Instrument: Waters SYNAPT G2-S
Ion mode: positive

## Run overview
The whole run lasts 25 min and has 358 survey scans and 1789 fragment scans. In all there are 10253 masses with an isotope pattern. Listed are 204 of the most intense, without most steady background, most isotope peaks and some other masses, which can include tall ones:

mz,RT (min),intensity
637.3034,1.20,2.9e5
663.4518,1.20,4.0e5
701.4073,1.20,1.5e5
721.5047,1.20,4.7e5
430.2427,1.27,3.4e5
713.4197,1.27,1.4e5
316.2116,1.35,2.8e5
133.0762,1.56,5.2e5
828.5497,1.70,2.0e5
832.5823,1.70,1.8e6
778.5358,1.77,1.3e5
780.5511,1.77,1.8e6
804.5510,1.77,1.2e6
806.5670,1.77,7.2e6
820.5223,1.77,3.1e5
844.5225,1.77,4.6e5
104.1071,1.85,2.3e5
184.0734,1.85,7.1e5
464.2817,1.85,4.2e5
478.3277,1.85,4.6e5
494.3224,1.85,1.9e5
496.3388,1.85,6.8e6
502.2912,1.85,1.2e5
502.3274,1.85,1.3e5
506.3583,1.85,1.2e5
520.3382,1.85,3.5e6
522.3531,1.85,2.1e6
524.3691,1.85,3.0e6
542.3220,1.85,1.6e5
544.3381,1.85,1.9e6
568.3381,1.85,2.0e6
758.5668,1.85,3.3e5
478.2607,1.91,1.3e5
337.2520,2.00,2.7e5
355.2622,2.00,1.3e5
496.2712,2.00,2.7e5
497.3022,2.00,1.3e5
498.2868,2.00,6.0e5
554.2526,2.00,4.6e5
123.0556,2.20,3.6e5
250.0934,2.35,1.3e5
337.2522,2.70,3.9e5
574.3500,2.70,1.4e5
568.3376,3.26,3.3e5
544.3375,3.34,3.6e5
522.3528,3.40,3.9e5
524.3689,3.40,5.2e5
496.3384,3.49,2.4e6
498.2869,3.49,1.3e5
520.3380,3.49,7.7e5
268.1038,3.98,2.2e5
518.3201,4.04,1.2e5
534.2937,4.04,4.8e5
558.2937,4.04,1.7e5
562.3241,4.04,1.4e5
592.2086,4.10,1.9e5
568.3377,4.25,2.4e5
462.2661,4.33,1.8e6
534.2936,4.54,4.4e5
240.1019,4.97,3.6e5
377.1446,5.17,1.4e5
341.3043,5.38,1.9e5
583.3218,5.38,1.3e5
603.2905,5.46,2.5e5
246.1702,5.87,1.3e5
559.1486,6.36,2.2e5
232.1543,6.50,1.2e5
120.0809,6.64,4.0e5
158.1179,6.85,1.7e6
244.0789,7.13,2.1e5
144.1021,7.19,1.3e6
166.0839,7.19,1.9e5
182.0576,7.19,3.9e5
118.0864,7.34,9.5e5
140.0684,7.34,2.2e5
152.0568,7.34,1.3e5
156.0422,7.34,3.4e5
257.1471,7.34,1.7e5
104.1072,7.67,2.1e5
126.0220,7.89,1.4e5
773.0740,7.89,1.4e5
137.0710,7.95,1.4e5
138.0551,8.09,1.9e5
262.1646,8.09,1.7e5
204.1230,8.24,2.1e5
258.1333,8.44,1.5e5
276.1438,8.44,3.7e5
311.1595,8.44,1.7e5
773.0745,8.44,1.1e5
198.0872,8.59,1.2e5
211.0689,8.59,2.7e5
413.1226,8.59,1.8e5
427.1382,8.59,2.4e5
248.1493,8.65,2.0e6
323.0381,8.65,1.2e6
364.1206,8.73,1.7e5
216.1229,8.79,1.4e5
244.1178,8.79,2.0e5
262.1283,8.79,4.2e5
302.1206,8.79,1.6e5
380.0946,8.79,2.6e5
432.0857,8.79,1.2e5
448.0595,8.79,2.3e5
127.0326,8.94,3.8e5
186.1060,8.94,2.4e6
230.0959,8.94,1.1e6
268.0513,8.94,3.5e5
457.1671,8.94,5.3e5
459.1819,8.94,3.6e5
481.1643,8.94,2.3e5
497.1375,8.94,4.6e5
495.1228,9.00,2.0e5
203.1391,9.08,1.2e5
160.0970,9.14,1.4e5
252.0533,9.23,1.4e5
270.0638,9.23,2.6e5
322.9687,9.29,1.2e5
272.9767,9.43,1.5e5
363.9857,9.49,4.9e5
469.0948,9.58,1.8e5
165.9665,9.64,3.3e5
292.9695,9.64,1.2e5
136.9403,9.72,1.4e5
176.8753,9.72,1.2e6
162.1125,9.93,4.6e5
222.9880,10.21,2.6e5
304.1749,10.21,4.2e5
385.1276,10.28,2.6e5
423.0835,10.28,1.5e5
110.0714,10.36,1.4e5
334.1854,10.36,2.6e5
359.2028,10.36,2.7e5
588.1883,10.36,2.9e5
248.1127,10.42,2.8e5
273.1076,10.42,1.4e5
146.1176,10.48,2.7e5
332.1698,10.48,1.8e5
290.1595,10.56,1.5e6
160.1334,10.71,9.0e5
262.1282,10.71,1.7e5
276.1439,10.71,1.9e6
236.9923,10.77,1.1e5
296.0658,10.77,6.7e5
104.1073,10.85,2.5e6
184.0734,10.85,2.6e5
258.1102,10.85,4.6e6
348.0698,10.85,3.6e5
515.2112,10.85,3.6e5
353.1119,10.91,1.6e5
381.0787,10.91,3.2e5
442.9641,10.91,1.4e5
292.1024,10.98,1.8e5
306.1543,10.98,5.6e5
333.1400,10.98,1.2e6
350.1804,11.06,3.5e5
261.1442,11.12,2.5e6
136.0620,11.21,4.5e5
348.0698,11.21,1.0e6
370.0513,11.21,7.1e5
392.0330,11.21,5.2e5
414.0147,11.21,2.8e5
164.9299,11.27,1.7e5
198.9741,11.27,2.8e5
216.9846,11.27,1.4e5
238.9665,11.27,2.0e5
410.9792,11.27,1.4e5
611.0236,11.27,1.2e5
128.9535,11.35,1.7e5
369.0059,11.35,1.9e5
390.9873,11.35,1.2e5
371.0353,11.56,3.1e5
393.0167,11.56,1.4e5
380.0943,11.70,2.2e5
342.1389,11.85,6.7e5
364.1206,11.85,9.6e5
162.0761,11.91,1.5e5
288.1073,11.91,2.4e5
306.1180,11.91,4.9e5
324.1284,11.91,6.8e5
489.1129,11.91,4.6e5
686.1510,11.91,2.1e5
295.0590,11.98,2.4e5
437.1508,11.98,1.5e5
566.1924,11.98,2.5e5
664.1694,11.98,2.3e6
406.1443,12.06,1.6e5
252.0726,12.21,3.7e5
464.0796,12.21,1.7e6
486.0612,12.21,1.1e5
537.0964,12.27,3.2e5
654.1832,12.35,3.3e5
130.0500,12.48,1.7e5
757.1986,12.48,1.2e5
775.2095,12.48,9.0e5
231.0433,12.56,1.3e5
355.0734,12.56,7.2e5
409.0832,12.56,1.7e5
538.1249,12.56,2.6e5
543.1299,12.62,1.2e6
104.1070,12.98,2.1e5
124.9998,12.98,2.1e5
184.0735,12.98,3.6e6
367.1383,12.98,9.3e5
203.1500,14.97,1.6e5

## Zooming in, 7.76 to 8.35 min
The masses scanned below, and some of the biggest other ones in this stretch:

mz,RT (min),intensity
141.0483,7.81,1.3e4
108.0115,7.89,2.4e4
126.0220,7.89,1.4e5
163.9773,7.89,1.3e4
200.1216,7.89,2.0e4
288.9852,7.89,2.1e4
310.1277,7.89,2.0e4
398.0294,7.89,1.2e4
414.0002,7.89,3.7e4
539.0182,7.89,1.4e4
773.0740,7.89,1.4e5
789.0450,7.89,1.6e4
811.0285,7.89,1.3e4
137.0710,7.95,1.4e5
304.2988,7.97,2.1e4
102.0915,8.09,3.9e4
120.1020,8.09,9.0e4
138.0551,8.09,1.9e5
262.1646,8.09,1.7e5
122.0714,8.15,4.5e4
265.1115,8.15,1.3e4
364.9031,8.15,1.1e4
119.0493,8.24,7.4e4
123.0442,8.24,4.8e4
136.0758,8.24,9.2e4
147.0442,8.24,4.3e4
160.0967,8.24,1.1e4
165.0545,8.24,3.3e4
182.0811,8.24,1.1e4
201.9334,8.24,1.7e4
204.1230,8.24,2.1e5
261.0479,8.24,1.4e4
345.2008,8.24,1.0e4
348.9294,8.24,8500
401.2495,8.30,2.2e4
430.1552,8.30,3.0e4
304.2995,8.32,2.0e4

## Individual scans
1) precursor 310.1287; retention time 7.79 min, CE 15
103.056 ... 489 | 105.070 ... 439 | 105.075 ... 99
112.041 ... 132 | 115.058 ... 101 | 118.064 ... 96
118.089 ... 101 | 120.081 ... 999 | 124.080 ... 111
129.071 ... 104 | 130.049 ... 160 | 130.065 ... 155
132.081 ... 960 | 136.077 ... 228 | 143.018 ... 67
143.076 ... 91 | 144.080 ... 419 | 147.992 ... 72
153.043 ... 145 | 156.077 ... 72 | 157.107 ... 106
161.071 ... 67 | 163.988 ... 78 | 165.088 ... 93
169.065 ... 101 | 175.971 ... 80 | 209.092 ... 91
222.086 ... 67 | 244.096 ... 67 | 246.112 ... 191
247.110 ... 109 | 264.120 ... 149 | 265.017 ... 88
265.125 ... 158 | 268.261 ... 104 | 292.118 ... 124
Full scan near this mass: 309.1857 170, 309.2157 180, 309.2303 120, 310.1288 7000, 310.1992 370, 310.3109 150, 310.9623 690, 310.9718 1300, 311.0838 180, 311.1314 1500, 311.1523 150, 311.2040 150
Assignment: Tentative composition C15H20NO6+. (p = 0.67).
Fragment ions:
- m/z 105.070 C8H9+
- m/z 120.081 C8H10N+ (C7H10O6 lost)
- m/z 130.065 C9H8N+ (C6H12O6 lost)
- m/z 132.081 C9H10N+ (C6H10O6 lost)
- m/z 144.080 C10H10N+ (C5H10O6 lost)
- m/z 169.065 C12H9O+
- m/z 244.096 C14H14NO3+
- m/z 246.112 C14H16NO3+ (CH2O2 + H2O lost)
- m/z 292.118 C15H18NO5+ (H2O lost)

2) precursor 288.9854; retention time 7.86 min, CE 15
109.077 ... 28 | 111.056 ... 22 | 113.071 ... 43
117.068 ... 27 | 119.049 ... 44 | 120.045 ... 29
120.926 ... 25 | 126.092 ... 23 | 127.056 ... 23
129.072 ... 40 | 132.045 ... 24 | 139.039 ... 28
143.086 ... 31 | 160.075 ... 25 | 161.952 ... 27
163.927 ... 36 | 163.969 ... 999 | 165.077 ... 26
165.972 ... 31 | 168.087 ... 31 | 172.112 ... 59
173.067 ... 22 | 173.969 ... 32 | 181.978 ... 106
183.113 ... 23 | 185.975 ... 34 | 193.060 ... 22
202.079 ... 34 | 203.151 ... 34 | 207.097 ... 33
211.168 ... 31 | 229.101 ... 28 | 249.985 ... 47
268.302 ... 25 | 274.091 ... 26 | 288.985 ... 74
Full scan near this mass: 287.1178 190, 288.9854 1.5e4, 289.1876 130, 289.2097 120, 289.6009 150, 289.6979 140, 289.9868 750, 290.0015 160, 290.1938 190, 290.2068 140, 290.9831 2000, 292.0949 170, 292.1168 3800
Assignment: Candidate ion formulas, none certain: C10H10ClN2O2S2+ 0.08. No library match.

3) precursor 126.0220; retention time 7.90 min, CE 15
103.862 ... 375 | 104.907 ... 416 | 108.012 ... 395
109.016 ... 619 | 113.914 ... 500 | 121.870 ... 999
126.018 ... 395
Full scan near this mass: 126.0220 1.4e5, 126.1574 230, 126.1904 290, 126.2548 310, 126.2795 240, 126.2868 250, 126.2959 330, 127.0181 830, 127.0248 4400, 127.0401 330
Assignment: Tentative composition C2H8NO3S+. Some main peaks are unassigned, so the spectrum may be mixed.

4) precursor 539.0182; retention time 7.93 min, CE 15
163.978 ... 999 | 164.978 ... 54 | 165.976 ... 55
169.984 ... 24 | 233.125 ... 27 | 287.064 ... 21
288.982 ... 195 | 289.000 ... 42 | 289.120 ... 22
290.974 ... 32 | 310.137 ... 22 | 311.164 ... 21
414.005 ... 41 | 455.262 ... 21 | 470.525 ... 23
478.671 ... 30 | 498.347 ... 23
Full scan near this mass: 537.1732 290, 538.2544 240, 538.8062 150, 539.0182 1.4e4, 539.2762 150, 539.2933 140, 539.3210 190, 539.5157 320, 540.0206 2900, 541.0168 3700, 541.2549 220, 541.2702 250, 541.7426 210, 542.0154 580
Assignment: Likely inorganic or metal-containing ion. (p = 0.80)

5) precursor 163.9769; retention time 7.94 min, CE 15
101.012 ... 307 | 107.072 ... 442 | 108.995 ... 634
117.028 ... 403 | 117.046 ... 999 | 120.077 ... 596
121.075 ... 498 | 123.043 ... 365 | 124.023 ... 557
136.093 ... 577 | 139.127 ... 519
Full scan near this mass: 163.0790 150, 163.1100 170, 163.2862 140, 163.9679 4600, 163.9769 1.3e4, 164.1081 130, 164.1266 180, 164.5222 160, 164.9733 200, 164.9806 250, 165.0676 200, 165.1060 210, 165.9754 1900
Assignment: The ion is C2H7KNO3S+. This ion alone may not settle the call. Some main peaks are unassigned, so the spectrum may be mixed.

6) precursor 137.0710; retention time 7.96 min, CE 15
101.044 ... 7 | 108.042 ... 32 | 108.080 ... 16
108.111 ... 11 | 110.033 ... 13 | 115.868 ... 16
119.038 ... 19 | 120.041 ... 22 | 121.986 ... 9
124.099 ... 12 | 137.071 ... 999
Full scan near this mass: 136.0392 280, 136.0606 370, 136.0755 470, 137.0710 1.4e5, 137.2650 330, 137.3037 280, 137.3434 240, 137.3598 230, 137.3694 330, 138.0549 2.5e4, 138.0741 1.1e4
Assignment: Tentative composition C7H9N2O+.

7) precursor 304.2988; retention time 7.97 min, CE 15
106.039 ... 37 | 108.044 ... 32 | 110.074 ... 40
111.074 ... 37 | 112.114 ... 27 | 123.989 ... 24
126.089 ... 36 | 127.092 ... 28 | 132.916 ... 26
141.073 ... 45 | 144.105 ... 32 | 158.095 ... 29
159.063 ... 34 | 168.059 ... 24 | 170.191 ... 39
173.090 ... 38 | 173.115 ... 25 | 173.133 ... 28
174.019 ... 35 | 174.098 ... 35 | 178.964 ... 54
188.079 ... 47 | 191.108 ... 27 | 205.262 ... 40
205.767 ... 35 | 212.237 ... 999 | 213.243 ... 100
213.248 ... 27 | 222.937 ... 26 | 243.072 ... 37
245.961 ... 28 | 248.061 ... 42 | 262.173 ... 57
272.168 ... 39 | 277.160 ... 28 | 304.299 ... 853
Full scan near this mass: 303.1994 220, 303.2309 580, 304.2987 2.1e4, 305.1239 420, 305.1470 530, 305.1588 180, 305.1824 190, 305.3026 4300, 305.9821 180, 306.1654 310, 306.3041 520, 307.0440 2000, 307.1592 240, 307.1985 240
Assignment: Tentatively Benzododecinium, CCCCCCCCCCCC[N+](C)(C)Cc1ccccc1 or a related isomer (C21H38N, [M]+). (p = 0.58). Class: Benzene and substituted derivatives.
Fragment ions:
- m/z 212.237 C14H30N+ (C7H8 lost)
- m/z 304.299 C21H38N+ precursor

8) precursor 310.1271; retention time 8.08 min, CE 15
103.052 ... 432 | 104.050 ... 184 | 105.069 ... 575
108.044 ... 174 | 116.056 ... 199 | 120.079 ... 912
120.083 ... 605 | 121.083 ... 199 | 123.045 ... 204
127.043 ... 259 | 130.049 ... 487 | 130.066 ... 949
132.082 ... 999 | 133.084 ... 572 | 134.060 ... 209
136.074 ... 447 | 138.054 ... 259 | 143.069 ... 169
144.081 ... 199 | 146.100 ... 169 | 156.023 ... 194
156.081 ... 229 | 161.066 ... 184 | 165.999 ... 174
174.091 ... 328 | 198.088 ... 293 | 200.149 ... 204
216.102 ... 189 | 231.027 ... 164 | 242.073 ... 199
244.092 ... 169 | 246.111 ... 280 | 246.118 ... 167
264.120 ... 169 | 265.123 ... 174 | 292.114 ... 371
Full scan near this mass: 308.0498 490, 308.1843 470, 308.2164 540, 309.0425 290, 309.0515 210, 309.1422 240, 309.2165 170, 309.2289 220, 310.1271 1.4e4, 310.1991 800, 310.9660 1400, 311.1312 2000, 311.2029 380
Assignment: Tentative composition C15H20NO6+. This scan alone may not settle the call.

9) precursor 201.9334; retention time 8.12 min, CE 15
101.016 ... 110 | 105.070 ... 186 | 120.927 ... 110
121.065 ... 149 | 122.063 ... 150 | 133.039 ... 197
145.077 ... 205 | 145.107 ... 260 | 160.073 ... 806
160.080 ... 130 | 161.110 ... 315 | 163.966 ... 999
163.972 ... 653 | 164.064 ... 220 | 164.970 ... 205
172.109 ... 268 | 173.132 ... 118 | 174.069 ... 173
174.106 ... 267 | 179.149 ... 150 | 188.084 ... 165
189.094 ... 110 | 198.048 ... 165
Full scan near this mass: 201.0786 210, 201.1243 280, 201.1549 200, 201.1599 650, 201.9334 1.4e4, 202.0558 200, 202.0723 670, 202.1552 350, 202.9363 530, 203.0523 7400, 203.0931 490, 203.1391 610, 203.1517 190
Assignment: No formula scored well. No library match.

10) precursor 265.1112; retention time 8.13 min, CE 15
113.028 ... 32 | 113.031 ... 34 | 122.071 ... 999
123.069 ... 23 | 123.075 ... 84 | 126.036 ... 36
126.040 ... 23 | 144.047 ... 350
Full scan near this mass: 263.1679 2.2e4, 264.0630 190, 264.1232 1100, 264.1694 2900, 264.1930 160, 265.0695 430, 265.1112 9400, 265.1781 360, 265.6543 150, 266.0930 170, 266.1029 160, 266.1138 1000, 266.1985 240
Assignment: The ion is C12H17N4OS+. (p = 1.00). Class: Diazines.
Fragment ions:
- m/z 122.071 C6H8N3+ (C6H9NOS lost)
- m/z 144.047 C6H10NOS+ (C6H7N3 lost)

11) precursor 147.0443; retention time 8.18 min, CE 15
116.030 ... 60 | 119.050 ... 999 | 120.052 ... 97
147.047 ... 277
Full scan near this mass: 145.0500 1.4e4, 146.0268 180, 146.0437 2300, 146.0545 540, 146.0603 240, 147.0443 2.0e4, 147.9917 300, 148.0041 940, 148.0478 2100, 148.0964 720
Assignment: Tentative composition C9H7O2+. This ion alone may not settle the call. (p = 0.83).
Fragment ions:
- m/z 119.050 C8H7O+ (CO lost)

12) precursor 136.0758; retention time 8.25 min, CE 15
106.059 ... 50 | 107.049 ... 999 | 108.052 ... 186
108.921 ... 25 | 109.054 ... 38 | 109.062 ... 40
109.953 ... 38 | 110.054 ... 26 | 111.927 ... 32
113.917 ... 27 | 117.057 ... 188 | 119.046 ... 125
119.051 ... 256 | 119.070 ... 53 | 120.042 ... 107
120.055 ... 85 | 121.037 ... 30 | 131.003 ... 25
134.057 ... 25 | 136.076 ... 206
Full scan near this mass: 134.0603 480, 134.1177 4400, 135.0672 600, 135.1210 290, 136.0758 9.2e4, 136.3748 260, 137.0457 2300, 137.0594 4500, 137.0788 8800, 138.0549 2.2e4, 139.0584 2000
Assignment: Tentative composition C8H10NO+. This scan alone may not settle the call. (p = 0.89).
Fragment ions:
- m/z 107.049 C7H7O+ (CH3N lost)
- m/z 117.057 C8H7N+•
- m/z 136.076 C8H10NO+ precursor

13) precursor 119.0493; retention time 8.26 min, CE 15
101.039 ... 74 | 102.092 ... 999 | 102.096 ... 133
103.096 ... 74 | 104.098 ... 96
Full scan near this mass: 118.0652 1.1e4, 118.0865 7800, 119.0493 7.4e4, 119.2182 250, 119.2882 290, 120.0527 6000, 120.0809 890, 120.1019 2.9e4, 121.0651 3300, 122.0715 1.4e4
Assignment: Comes out with scan 11, which has this ion among its fragments, so it may be a piece formed before the scan. Going by this scan only: Tentative composition C8H7O+. Possibly formed in the source. Some main peaks are unassigned, so the spectrum may be mixed.

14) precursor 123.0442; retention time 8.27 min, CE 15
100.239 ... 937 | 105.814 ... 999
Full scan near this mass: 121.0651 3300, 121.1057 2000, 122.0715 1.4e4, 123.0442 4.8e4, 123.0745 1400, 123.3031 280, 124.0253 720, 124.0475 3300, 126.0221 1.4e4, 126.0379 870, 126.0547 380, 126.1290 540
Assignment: Tentative composition C7H7O2+. Possibly formed in the source.

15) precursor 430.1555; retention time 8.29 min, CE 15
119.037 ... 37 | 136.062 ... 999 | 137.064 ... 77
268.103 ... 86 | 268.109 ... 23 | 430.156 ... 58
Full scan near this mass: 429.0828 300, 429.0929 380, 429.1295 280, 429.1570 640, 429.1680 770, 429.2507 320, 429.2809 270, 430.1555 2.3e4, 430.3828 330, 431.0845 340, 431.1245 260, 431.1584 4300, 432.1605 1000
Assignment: Tentatively Nc1ncnc2c1ncn2C1OC(CO)C(OC2OC(CO)C(O)C(O)C2O)C1O or a related isomer (C16H23N5O9, [M+H]+). (p = 0.51). Class: Purine nucleosides.
Candidates for C16H23N5O9 [M+H]+, with the chance of each:
- Nc1ncnc2c1ncn2C1OC(CO)C(OC2OC(CO)C(O)C(O)C2O)C1O 0.24
- Nc1ncnc2c1ncn2C1OC(COC2OC(CO)C(O)C(O)C2O)C(O)C1O (in silico) 0.07
- other 0.69
Fragment ions:
- m/z 136.062 C5H6N5+
- m/z 268.103 C10H14N5O4+ (C6H10O5 lost)
- m/z 430.156 C16H24N5O9+ precursor

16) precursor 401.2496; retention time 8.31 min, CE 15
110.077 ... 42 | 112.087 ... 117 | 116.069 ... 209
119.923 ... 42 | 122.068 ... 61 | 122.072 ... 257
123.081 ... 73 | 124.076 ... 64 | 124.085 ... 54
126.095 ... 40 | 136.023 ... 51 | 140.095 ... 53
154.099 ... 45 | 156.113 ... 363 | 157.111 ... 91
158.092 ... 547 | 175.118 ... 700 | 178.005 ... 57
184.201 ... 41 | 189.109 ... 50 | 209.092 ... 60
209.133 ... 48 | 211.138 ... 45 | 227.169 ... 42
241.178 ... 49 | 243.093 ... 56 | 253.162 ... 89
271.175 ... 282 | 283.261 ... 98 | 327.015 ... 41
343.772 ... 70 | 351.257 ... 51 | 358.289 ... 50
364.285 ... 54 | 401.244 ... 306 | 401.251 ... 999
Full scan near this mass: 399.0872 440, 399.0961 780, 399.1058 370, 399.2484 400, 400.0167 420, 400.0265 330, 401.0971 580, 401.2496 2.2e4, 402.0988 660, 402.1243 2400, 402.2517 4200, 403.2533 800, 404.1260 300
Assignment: Small ions: 158.092 C6H12N3O2+, 156.113 C7H14N3O+. Candidate ion formulas, none certain: C17H33N6O5+ 0.10. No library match.

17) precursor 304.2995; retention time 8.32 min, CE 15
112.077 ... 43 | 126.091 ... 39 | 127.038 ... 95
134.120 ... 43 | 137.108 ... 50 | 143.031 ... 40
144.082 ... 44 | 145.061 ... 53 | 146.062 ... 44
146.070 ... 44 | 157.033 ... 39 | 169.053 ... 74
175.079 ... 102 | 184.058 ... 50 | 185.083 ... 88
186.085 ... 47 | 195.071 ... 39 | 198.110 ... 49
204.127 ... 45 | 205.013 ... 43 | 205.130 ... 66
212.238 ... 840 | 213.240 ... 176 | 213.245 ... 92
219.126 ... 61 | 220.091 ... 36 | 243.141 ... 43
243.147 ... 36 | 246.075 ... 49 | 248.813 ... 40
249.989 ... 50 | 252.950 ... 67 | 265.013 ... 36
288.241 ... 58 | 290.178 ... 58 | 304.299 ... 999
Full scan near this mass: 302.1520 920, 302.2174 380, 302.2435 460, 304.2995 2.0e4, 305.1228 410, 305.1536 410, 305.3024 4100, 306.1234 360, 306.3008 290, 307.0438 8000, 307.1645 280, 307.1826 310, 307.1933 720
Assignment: Tentatively Benzododecinium, CCCCCCCCCCCC[N+](C)(C)Cc1ccccc1 or a related isomer (C21H38N, [M]+). (p = 0.58). Class: Benzene and substituted derivatives.
Fragment ions:
- m/z 212.238 C14H30N+ (C7H8 lost)
- m/z 304.299 C21H38N+ precursor

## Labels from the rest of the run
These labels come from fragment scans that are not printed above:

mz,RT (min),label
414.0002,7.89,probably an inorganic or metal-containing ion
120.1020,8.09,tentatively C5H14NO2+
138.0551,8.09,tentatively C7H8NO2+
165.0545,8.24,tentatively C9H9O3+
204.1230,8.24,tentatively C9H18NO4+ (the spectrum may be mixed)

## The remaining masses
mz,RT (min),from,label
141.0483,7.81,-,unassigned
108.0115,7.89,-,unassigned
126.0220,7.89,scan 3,tentatively C2H8NO3S+ (the spectrum may be mixed)
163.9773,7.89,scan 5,probably C2H7KNO3S+ (the spectrum may be mixed)
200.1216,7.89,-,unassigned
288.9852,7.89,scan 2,unassigned
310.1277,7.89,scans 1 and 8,tentatively C15H20NO6+
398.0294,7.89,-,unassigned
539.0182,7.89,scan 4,probably an inorganic or metal-containing ion
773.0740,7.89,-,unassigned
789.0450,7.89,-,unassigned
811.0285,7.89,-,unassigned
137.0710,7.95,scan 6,tentatively C7H9N2O+
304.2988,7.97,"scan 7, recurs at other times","tentatively Benzododecinium or an isomer, C21H38N [M]+, usually a lab contaminant (perhaps background, or a peak's tail)"
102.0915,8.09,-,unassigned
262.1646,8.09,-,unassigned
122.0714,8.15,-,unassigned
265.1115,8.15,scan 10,C12H17N4OS+
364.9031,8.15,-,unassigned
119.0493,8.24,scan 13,tentatively C8H7O+ (the spectrum may be mixed)
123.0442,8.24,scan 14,tentatively C7H7O2+
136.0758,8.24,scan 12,tentatively C8H10NO+
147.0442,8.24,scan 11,tentatively C9H7O2+
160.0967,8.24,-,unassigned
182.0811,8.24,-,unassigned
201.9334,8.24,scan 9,unassigned
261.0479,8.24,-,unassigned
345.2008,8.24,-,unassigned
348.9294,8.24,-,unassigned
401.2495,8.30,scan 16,unassigned
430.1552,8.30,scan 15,"tentatively Nc1ncnc2c1ncn2C1OC(CO)C(OC2OC(CO)C(O)C(O)C2O)C1O or an isomer, C16H23N5O9 [M+H]+"
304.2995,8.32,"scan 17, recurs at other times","tentatively Benzododecinium or an isomer, C21H38N [M]+, usually a lab contaminant (perhaps background, or a peak's tail)"